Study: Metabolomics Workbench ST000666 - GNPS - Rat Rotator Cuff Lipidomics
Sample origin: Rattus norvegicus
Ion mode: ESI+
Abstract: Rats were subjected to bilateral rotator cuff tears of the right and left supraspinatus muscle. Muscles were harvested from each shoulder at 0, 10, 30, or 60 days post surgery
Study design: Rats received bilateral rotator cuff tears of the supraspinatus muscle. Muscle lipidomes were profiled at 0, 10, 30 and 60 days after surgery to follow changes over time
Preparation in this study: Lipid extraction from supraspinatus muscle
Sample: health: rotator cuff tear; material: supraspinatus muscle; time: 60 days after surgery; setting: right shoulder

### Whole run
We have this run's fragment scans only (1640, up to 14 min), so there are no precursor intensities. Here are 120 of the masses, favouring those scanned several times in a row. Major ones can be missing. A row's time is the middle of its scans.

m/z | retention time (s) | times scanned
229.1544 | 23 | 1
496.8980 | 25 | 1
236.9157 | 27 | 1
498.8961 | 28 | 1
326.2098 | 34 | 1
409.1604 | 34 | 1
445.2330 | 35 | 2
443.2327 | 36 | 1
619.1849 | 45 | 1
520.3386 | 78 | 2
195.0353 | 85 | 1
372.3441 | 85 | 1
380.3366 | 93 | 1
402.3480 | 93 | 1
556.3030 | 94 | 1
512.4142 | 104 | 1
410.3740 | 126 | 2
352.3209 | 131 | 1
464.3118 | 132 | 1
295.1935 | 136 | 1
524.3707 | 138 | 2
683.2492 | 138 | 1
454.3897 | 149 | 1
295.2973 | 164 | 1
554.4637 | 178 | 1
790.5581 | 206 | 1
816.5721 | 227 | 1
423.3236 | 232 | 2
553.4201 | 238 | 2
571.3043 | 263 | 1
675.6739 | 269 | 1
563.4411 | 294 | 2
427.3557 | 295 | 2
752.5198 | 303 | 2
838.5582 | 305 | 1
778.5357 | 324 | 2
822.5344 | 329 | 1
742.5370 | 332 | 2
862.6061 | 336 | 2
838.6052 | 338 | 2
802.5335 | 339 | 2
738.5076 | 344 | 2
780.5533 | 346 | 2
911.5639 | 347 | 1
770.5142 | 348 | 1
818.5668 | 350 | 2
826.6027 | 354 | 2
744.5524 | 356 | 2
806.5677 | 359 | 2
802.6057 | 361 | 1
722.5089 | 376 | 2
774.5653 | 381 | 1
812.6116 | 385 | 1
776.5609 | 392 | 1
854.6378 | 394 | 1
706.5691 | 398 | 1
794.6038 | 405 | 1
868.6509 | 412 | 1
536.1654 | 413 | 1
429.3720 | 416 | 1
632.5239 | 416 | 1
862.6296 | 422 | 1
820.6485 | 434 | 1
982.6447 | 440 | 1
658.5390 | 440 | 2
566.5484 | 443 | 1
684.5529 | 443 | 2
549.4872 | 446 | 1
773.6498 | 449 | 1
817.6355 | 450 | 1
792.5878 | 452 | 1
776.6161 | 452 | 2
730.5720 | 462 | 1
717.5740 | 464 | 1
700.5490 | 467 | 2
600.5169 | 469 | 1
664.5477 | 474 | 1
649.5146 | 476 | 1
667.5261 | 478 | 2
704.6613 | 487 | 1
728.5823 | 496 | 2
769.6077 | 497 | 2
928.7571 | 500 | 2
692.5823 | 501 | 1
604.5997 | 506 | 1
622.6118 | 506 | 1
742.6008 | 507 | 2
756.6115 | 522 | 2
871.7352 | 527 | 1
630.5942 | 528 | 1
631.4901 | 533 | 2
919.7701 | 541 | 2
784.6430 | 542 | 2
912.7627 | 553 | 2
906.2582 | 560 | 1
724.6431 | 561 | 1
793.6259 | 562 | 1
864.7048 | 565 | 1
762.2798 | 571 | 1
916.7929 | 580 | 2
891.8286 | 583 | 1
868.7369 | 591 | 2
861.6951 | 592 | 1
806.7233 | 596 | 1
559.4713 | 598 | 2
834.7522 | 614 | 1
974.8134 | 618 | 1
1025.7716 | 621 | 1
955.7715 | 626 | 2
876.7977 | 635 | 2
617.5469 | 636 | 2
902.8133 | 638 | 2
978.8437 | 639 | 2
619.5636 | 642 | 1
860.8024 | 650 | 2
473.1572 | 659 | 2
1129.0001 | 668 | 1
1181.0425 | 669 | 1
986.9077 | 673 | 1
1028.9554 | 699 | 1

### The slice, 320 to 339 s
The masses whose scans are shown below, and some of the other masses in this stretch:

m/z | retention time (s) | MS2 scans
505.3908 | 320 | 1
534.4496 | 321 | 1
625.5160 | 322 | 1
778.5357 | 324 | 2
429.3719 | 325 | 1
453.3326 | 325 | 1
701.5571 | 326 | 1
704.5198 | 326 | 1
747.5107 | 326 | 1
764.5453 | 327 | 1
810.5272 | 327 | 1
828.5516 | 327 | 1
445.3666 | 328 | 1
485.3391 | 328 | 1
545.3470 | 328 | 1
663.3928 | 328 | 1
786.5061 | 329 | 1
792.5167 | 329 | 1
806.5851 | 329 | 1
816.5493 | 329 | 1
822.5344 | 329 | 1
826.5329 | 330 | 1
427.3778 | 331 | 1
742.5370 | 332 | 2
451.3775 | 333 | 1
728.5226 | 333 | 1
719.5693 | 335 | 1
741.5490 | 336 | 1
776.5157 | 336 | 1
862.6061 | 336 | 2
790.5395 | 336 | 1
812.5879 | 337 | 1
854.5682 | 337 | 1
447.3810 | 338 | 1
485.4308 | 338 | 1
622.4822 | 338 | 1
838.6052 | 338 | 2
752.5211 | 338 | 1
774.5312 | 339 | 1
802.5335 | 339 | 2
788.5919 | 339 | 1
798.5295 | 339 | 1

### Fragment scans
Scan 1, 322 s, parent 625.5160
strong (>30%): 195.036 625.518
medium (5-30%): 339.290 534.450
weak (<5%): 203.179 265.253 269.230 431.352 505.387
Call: Best ion formula, uncertain: C41H69O4+. A better scan would help confirm this.

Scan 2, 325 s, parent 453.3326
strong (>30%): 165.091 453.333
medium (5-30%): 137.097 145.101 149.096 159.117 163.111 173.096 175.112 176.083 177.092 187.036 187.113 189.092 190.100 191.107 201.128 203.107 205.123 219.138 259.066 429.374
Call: Formula candidates: C23H50O6P+ 0.24; C25H45N2O5+ 0.14; C30H45O3+ 0.12. By mass alone: 159.117 C12H15+, 145.101 C11H13+, 137.097 C9H13O+.

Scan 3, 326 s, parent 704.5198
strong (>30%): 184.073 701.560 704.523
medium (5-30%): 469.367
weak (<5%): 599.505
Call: phosphatidylcholine; PC 30:1; C38H74NO8P; [M+H]+. Only the total of carbons and double bonds is known.
Peak assignments:
- 704.523 C38H75NO8P+ precursor
- 469.367 C24H54O6P+
- 184.073 C5H15NO4P+

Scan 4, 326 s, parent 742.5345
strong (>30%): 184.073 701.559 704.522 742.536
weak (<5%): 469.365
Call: Best ion formula, uncertain: C41H77NO8P+.
Peak assignments:
- 742.536 C41H77NO8P+ precursor
- 704.522 C38H75NO8P+ (C3H2 lost)
- 184.073 C5H15NO4P+

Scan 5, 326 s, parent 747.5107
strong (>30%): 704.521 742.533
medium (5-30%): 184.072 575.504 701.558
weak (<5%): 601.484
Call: The ion is C40H76O10P+. Much of the strong signal is not assigned to this ion.

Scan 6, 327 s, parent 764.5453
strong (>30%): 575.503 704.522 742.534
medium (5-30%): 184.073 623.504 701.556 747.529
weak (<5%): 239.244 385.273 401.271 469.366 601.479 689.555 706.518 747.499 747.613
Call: Best ion formula, uncertain: C40H79NO10P+. A better scan would help confirm this. Confidence 0.88.
Peak assignments:
- 704.522 C38H75NO8P+ (C2H4O2 lost)
- 601.479 C38H66O3P+
- 575.503 C37H67O4+
- 184.073 C5H15NO4P+

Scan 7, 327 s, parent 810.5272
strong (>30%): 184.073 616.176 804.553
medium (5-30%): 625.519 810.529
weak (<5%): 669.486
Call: Best ion formula, uncertain: C44H77NO10P+.

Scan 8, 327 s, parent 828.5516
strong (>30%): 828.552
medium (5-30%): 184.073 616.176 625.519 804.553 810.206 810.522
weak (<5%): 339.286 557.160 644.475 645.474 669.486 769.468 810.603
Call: PC 40:9, C48H78NO8P, [M+H]+; phosphatidylcholine by its class-specific fragments.
Peak assignments:
- 828.552 C48H79NO8P+ precursor
- 810.522 C48H75O8P+•
- 184.073 C5H15NO4P+

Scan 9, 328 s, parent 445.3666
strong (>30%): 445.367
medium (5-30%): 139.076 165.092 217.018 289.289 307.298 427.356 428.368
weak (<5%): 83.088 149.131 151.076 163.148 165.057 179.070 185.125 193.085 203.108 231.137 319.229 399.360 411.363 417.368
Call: Best ion formula, uncertain: C29H49O3+. Confidence 0.54.
Peak assignments:
- 445.367 C29H49O3+ precursor
- 428.368 C29H48O2+•
- 427.356 C29H47O2+ (H2O lost)
- 399.360 C28H47O+ (CH2O2 lost)
- 319.229 C20H31O3+
- 307.298 C21H39O+
- 289.289 C21H37+
- 231.137 C15H19O2+
- 203.108 C13H15O2+
- 193.085 C11H13O3+
- 179.070 C10H11O3+
- 165.092 C10H13O2+
- 163.148 C12H19+
- 151.076 C9H11O2+
- 139.076 C8H11O2+

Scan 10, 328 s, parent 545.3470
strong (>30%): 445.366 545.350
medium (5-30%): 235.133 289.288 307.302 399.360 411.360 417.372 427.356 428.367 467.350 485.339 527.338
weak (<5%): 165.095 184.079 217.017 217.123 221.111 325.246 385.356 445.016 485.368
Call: Best ion formula, uncertain: C32H49O7+. Confidence 0.54.
Peak assignments:
- 545.350 C32H49O7+ precursor
- 527.338 C32H47O6+ (H2O lost)
- 467.350 C31H47O3+ (CH2O4 lost)
- 445.366 C29H49O3+ (C3O4 lost)
- 428.367 C29H48O2+•
- 427.356 C29H47O2+
- 289.288 C21H37+
- 235.133 C14H19O3+
Chance of each structure for C32H48O7 [M+H]+:
- CCCC(CC(=O)O)C1=C2OC(C(C)(C)O)CC23CC(CC=C(C)C)C(C)(C)C(C(=O)C(C)CC)(C1=O)C3=O: 0.10
- something else: 0.90

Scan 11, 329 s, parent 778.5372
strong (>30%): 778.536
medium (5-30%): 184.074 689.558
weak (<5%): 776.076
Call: C44H77NO8P+; most likely C44H76NO8P as [M+H]+. No structure assigned. Confidence 0.82. Class: Glycerophospholipids.
Peak assignments:
- 778.536 C44H77NO8P+ precursor
- 184.074 C5H15NO4P+

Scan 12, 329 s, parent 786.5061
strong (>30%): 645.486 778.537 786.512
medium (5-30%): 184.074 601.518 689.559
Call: Best ion formula, uncertain: C45H73NO8P+. A better scan would help confirm this.

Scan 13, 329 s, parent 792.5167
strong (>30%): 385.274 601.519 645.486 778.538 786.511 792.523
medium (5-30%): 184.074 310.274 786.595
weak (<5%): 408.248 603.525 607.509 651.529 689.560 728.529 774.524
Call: A weak lead: PS O-38:7, C44H74NO9P, [M+H]+. A better scan would help confirm this. Confidence 0.62.
Peak assignments:
- 792.523 C44H75NO9P+ precursor
- 601.519 C39H69O4+
- 310.274 C19H36NO2+
- 184.074 C5H15NO4P+

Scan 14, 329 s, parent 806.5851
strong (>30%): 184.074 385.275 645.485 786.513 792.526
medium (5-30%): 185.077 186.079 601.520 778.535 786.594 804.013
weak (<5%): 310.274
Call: A weak lead: PS 37:0, C43H84NO10P, [M+H]+. A better scan would help confirm this. Confidence 0.58.
Peak assignments:
- 645.485 C36H70O7P+
- 385.275 C25H37O3+
- 310.274 C19H36NO2+
- 184.074 C5H15NO4P+

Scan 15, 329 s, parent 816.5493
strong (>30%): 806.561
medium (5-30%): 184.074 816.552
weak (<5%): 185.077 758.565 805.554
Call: Best ion formula, uncertain: C47H79NO8P+. A better scan would help confirm this. Much of the strong signal is not assigned to this ion.

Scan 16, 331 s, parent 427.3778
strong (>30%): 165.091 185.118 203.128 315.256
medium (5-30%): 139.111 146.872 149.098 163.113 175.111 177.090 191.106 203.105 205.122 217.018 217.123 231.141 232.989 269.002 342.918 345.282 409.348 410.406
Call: C26H51O4+; most likely C26H50O4 as [M+H]+. No structure assigned. Confidence 0.84.
Peak assignments:
- 203.128 C10H19O4+
- 185.118 C10H17O3+
- 175.111 C12H15O+
- 165.091 C10H13O2+
- 163.113 C11H15O+
Chance of each structure for C26H50O4 [M+H]+:
- Dioctyl sebacate, CCCCCCCCOC(=O)CCCCCCCCC(=O)OCCCCCCCC: 0.35
- 10-O-octan-2-yl 1-O-octyl decanedioate, CCCCCCCCOC(=O)CCCCCCCCC(=O)OC(C)CCCCCC: 0.04
- something else: 0.61

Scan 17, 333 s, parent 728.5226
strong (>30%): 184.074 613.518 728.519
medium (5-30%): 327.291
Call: The ion is C40H75NO8P+. Confidence 0.95.
Peak assignments:
- 728.519 C40H75NO8P+ precursor
- 327.291 C20H39O3+
- 184.074 C5H15NO4P+

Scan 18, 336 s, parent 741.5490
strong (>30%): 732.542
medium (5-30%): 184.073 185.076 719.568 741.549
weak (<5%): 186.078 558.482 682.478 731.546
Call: Best ion formula, uncertain: C39H79N2NaO7P+. A better scan would help confirm this. Much of the strong signal is not assigned to this ion.

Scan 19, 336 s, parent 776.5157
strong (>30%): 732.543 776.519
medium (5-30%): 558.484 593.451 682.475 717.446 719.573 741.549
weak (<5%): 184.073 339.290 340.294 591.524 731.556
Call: Best ion formula, uncertain: C44H75NO8P+. A better scan would help confirm this.

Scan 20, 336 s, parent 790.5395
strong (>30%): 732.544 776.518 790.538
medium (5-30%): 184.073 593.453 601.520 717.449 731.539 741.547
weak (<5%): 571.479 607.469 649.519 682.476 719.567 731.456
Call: Best ion formula, uncertain: C45H77NO8P+. A better scan would help confirm this.

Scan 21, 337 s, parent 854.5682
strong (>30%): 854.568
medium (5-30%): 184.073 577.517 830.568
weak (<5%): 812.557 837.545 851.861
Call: Best ion formula, uncertain: C50H81NO8P+. A better scan would help confirm this. Confidence 0.70.
Peak assignments:
- 854.568 C50H81NO8P+ precursor
- 837.545 C50H78O8P+ (NH3 lost)
- 812.557 C48H79NO7P+ (C2H2O lost)
- 577.517 C37H69O4+
- 184.073 C5H15NO4P+

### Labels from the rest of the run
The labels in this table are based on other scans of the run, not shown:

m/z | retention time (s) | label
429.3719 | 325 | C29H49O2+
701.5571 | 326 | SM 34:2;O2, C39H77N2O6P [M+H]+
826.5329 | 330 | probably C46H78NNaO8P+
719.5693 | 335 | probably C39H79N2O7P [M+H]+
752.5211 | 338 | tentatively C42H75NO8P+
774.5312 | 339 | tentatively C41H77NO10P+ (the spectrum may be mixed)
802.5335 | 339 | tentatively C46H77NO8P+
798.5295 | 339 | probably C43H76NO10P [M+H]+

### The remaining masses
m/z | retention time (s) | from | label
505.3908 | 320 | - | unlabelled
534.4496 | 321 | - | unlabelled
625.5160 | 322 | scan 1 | tentatively C41H69O4+
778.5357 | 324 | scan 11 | probably C44H76NO8P [M+H]+
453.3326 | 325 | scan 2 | unlabelled
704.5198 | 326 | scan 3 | PC 30:1, C38H74NO8P [M+H]+
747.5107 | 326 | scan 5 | probably C40H76O10P+ (the spectrum may be mixed)
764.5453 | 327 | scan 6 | tentatively C40H79NO10P+
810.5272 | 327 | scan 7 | tentatively C44H77NO10P+
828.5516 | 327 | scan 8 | PC 40:9, C48H78NO8P [M+H]+
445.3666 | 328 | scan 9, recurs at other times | tentatively C29H49O3+ (perhaps background, or a peak's tail)
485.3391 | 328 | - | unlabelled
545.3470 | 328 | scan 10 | tentatively C32H49O7+
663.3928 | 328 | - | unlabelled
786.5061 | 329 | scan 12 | tentatively C45H73NO8P+
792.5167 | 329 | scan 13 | tentatively PS O-38:7, C44H74NO9P [M+H]+
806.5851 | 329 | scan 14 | tentatively PS 37:0, C43H84NO10P [M+H]+
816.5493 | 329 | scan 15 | tentatively C47H79NO8P+ (the spectrum may be mixed)
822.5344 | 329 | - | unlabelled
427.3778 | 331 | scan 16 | probably C26H50O4 [M+H]+
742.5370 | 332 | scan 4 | tentatively C41H77NO8P+
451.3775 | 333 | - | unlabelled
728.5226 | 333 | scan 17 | C40H75NO8P+
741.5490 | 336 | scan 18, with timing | probably [M+Na]+ of the molecule that gives 719.5693 (C39H79N2O7P)
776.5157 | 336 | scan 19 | tentatively C44H75NO8P+
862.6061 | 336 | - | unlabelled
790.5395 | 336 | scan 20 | tentatively C45H77NO8P+
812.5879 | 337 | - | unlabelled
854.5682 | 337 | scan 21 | tentatively C50H81NO8P+
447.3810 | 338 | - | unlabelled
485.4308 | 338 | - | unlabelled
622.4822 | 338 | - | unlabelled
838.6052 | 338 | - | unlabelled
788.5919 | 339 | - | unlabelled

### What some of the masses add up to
- At 335 s, 2 masses probably come from one molecule, C39H79N2O7P: 719.5693 [M+H]+ and 741.5490 [M+Na]+.